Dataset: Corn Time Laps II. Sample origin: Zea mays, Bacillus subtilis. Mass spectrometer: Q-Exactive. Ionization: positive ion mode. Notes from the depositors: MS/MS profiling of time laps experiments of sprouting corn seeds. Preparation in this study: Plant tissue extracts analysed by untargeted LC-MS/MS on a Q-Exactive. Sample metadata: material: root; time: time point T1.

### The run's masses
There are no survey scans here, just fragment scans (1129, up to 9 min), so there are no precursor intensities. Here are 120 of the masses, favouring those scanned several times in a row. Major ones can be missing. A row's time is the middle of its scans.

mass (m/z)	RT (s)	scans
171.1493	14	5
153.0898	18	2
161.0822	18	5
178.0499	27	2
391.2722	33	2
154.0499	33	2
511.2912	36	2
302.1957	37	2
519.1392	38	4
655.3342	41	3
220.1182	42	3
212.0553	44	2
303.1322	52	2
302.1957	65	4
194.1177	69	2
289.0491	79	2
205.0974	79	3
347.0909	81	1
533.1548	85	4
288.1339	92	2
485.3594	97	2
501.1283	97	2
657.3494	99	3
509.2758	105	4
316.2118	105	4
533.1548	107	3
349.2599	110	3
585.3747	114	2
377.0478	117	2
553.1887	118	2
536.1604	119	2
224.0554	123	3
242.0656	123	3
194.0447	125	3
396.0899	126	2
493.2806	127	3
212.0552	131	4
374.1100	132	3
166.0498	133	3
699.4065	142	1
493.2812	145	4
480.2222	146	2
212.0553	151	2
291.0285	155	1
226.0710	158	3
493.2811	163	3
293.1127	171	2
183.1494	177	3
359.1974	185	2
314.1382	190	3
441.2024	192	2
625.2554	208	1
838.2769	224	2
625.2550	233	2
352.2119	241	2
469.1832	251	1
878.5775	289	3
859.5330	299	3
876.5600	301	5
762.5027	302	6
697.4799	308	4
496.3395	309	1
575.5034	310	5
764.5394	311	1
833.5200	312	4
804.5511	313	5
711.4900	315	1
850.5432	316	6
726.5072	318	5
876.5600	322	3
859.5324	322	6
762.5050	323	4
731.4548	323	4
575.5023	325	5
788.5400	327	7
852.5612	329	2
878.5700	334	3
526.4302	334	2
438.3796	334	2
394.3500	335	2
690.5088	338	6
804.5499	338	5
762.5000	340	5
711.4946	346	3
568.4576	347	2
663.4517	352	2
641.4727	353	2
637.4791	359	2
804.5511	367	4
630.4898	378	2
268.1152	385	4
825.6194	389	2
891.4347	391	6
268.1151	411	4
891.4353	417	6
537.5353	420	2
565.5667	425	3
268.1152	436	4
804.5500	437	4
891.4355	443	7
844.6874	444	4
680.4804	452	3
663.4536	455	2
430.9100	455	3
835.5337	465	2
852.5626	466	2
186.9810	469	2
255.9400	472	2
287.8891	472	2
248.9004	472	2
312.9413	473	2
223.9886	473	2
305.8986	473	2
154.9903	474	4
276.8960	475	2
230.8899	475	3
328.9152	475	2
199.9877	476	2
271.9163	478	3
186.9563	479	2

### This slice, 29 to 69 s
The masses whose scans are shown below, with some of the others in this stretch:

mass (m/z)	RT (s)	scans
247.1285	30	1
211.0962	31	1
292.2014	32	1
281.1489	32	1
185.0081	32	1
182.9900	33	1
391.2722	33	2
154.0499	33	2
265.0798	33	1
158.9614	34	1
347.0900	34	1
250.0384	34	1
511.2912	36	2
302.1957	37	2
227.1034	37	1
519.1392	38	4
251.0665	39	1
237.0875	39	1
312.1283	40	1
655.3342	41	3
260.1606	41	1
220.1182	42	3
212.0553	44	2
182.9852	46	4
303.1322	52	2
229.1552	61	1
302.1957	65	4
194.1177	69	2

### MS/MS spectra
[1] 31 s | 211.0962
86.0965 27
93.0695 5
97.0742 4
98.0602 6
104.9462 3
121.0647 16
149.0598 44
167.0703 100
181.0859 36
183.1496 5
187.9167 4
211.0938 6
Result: Mass differences fit CH2O to 181.0859. Small ions: 121.0647 C8H9O+. No confident formula. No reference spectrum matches.

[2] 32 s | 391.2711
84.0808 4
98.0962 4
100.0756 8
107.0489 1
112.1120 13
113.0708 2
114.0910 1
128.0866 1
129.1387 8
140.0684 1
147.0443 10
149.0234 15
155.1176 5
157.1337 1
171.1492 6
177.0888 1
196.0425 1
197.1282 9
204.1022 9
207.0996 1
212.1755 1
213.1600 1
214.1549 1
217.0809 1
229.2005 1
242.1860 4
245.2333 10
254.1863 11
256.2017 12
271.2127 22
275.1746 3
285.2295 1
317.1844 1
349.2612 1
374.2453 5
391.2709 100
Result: Ion C21H35N4O3+, likely [M+H]+ of C21H34N4O3; structure open.
Peaks: 391.2709 C21H35N4O3+ (precursor) | 374.2453 C21H32N3O3+ (NH3 lost) | 275.1746 C16H23N2O2+ | 271.2127 C13H27N4O2+ | 256.2017 C13H26N3O2+ | 254.1863 C13H24N3O2+ | 245.2333 C12H29N4O+ | 242.1860 C12H24N3O2+ | 214.1549 C10H20N3O2+ | 213.1600 C11H21N2O2+ | 204.1022 C12H14NO2+ | 197.1282 C10H17N2O2+ | 171.1492 C9H19N2O+ | 157.1337 C8H17N2O+ | 155.1176 C8H15N2O+ | 149.0234 C8H5O3+ | 147.0443 C9H7O2+ | 129.1387 C7H17N2+ | 114.0910 C6H12NO+ | 113.0708 C5H9N2O+ | 112.1120 C7H14N+ | 107.0489 C7H7O+ | 100.0756 C5H10NO+ | 98.0962 C6H12N+ | 84.0808 C5H10N+

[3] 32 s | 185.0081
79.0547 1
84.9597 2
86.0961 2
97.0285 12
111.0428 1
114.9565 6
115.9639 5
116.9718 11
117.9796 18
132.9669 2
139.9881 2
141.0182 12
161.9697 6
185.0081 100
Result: Ion formula C7H5O6+; adduct and structure open.

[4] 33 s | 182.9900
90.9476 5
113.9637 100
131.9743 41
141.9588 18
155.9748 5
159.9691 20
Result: Reads as inorganic or metal-containing ion.

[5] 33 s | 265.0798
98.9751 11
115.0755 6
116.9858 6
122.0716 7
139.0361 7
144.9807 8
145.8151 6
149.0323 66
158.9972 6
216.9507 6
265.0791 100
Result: [M+Na]+ of C10H14N2O5, probably Thymidine, Cc1cn(C2CC(O)C(CO)O2)c(=O)[nH]c1=O. Likely class: Pyrimidine nucleosides.
Ranked candidates for C10H14N2O5 [M+Na]+: Thymidine, Cc1cn(C2CC(O)C(CO)O2)c(=O)[nH]c1=O 0.73 | not listed 0.27
Peaks: 265.0791 C10H14N2NaO5+ (precursor) | 149.0323 C5H6N2NaO2+ | 139.0361 C5H8NaO3+ | 122.0716 C8H10O+• | 115.0755 C6H11O2+

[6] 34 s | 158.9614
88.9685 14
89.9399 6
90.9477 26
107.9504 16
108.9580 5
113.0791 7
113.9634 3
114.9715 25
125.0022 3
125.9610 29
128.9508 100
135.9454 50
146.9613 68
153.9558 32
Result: Reads as salt cluster ion.

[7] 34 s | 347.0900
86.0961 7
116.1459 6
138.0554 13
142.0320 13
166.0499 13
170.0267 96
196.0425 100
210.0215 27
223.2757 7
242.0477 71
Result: Ion C13H19N2O7S+, likely [M+H]+ of C13H18N2O7S; structure open.
Peaks: 242.0477 C10H12NO4S+ | 210.0215 C9H8NO3S+ | 196.0425 C9H10NO2S+ | 170.0267 C7H8NO2S+ | 166.0499 C8H8NO3+ | 142.0320 C6H8NOS+ | 138.0554 C7H8NO2+ | 86.0961 C5H12N+

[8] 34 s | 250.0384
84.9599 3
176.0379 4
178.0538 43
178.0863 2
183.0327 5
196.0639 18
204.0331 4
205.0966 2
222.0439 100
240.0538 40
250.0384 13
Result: Likely calcium adduct ion: CaC10H12NO4+.

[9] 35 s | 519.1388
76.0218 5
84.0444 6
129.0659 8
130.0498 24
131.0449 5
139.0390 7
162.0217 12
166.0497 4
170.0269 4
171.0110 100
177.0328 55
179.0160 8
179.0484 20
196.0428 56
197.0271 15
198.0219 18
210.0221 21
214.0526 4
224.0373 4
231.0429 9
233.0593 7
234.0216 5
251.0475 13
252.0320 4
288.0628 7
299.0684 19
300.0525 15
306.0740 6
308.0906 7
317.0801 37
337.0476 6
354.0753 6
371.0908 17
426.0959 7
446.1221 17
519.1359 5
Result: Ion C19H27N4O11S+, likely [M+H]+ of C19H26N4O11S; structure open.
Peaks: 519.1359 C19H27N4O11S+ (precursor) | 446.1221 C17H24N3O9S+ (C2H3NO2 lost) | 426.0959 C17H20N3O8S+ (C2H7NO3 lost) | 371.0908 C15H19N2O7S+ | 354.0753 C14H16N3O6S+ | 337.0476 C14H13N2O6S+ | 317.0801 C12H17N2O6S+ | 299.0684 C12H15N2O5S+ | 234.0216 C11H8NO3S+ | 231.0429 C8H11N2O4S+ | 224.0373 C10H10NO3S+ | 210.0221 C9H8NO3S+ | 198.0219 C8H8NO3S+ | 197.0271 C9H9O3S+ | 196.0428 C9H10NO2S+ | 179.0160 C9H7O2S+ | 171.0110 C7H7O3S+ | 170.0269 C7H8NO2S+ | 166.0497 C8H8NO3+ | 162.0217 C5H8NO3S+ | 139.0390 C7H7O3+ | 131.0449 C4H7N2O3+ | 130.0498 C5H8NO3+ | 129.0659 C5H9N2O2+ | 84.0444 C4H6NO+ | 76.0218 C2H6NS+

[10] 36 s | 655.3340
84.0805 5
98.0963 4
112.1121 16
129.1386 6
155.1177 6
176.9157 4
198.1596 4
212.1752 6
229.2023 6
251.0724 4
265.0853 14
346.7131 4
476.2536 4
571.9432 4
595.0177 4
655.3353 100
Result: Ion C34H47N4O9+, likely [M+H]+ of C34H46N4O9; structure open. This scan alone may not settle the call.
Peaks: 655.3353 C34H47N4O9+ (precursor) | 476.2536 C28H34N3O4+ | 265.0853 C17H13O3+ | 229.2023 C11H25N4O+ | 212.1752 C11H22N3O+ | 198.1596 C10H20N3O+ | 155.1177 C8H15N2O+ | 129.1386 C7H17N2+ | 112.1121 C7H14N+ | 98.0963 C6H12N+ | 84.0805 C5H10N+

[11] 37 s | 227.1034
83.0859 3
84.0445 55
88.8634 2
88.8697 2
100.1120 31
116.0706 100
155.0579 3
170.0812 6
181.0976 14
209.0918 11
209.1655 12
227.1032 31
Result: [M+H]+ of C10H14N2O4; a weak lead is PyroGlu-Pro, O=C1CCC(C(=O)N2CCCC2C(=O)O)N1 or something close to it. Likely class: Carboxylic acids and derivatives.
Peaks: 227.1032 C10H15N2O4+ (precursor) | 209.0918 C10H13N2O3+ (H2O lost) | 181.0976 C9H13N2O2+ (CH2O2 lost) | 170.0812 C8H12NO3+ (C2H3NO lost) | 116.0706 C5H10NO2+ | 84.0445 C4H6NO+

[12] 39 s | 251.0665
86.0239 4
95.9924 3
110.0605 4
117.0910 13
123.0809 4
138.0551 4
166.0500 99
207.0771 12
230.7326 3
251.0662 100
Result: Mass differences fit CO2 to 207.0771. Ranked ion formulas (unconfirmed): C11H11N2O5+, score 0.55. If right, neutral C11H10N2O5, [M+H]+. If C11H11N2O5+: assigned ions: 207.0771 C10H11N2O3+, 166.0500 C8H8NO3+. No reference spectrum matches.

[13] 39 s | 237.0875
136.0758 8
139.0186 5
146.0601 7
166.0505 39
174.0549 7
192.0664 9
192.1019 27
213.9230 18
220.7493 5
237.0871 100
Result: Ion C11H13N2O4+, likely [M+H]+ of C11H12N2O4; structure open. This scan alone may not settle the call.
Peaks: 237.0871 C11H13N2O4+ (precursor) | 192.0664 C10H10NO3+ (CH3NO lost) | 174.0549 C10H8NO2+ (CH5NO2 lost) | 166.0505 C8H8NO3+ (C3H5NO lost) | 146.0601 C9H8NO+ (C2H5NO3 lost) | 136.0758 C8H10NO+

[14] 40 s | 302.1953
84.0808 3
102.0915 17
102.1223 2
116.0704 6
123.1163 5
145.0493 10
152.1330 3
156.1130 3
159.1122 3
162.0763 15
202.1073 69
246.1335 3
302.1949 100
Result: [M+H]+ of C15H27NO5, probably CC1(C)CC(O)CC(C)(C)N1CCOC(=O)CCC(=O)O.
Ranked candidates for C15H27NO5 [M+H]+: CC1(C)CC(O)CC(C)(C)N1CCOC(=O)CCC(=O)O 0.72 | not listed 0.28
Peaks: 302.1949 C15H28NO5+ (precursor) | 246.1335 C11H20NO5+ (C4H8 lost) | 202.1073 C9H16NO4+ | 162.0763 C6H12NO4+ | 145.0493 C6H9O4+ from *CCOC(=O)CCC(=O)O | 123.1163 C9H15+ | 116.0704 C5H10NO2+ | 102.0915 C5H12NO+

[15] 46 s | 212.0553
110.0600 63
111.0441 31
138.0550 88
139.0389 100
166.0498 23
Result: [M+H]+ of C9H9NO5, probably DIMBOA, COc1ccc2c(c1)OC(O)C(=O)N2O.
Ranked candidates for C9H9NO5 [M+H]+: DIMBOA, COc1ccc2c(c1)OC(O)C(=O)N2O 0.74 | 2,5-dihydroxy-7-methoxy-4H-1,4-benzoxazin-3-one, COc1cc(O)c2c(c1)OC(O)C(=O)N2 0.03 | not listed 0.23
Peaks: 166.0498 C8H8NO3+ (CH2O2 lost) | 139.0389 C7H7O3+ (C2H3NO2 lost) | 138.0550 C7H8NO2+ (C2H2O3 lost) | 111.0441 C6H7O2+ | 110.0600 C6H8NO+

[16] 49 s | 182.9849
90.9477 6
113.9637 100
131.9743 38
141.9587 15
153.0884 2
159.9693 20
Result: Reads as inorganic or metal-containing ion.

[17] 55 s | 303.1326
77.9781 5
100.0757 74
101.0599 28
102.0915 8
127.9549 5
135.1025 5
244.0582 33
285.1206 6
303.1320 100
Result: Mass differences fit C3H9N to 244.0582. Small ions: 102.0915 C5H12NO+, 101.0599 C5H9O2+, 100.0757 C5H10NO+. No confident formula. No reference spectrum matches.

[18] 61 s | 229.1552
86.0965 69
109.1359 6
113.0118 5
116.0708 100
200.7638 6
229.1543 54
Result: Ion C11H21N2O3+, likely [M+H]+ of C11H20N2O3; structure open. This scan alone may not settle the call.
Ranked candidates for C11H20N2O3 [M+H]+: H-Ile-Pro-OH, CCC(C)C(N)C(=O)N1CCCC1C(=O)O 0.12 | Leucylproline, CC(C)CC(N)C(=O)N1CCCC1C(=O)O 0.09 | not listed 0.79
Peaks: 229.1543 C11H21N2O3+ (precursor) | 116.0708 C5H10NO2+ | 86.0965 C5H12N+

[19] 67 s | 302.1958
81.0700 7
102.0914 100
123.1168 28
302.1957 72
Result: Tentatively CC1(C)CC(OC(=O)CCC(=O)O)CC(C)(C)N1CCO (C15H27NO5, [M+H]+).
Ranked candidates for C15H27NO5 [M+H]+: CC1(C)CC(OC(=O)CCC(=O)O)CC(C)(C)N1CCO 0.65 | CC1(C)CC(O)CC(C)(C)N1CCOC(=O)CCC(=O)O 0.05 | CCON1C(C)(C)CC(OC(=O)CCC(=O)O)CC1(C)C 0.04 | CC(O)N1C(C)(C)CC(OC(=O)CCC(=O)O)CC1(C)C 0.03 | not listed 0.23
Peaks: 302.1957 C15H28NO5+ (precursor) | 123.1168 C9H15+ | 102.0914 C5H12NO+ | 81.0700 C6H9+

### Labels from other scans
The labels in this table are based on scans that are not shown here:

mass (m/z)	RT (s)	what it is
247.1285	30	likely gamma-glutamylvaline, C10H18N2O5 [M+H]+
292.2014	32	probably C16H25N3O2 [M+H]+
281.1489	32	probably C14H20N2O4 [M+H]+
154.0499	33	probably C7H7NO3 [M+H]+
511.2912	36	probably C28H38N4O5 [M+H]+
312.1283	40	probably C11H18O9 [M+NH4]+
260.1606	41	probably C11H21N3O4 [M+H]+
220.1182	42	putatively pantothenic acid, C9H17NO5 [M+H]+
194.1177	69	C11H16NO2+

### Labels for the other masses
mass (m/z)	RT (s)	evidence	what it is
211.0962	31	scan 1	unlabelled
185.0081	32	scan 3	probably C7H5O6+
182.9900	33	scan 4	probably an inorganic or metal-containing ion
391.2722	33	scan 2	probably C21H34N4O3 [M+H]+
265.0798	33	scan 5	likely Thymidine, C10H14N2O5 [M+Na]+
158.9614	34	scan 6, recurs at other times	probably a salt cluster ion (perhaps background, or a peak's tail)
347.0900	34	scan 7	probably C13H18N2O7S [M+H]+
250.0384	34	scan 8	probably a calcium adduct ion
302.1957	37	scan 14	likely CC1(C)CC(O)CC(C)(C)N1CCOC(=O)CCC(=O)O, C15H27NO5 [M+H]+, usually a lab contaminant
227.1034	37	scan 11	tentatively PyroGlu-Pro or an isomer, C10H14N2O4 [M+H]+
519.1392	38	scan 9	probably C19H26N4O11S [M+H]+
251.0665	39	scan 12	unlabelled
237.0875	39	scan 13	probably C11H12N2O4 [M+H]+
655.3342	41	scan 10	probably C34H46N4O9 [M+H]+
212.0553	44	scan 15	likely DIMBOA, C9H9NO5 [M+H]+
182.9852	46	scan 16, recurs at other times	probably an inorganic or metal-containing ion (perhaps background, or a peak's tail)
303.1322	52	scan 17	unlabelled
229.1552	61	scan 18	probably C11H20N2O3 [M+H]+
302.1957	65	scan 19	tentatively CC1(C)CC(OC(=O)CCC(=O)O)CC(C)(C)N1CCO, C15H27NO5 [M+H]+, usually a lab contaminant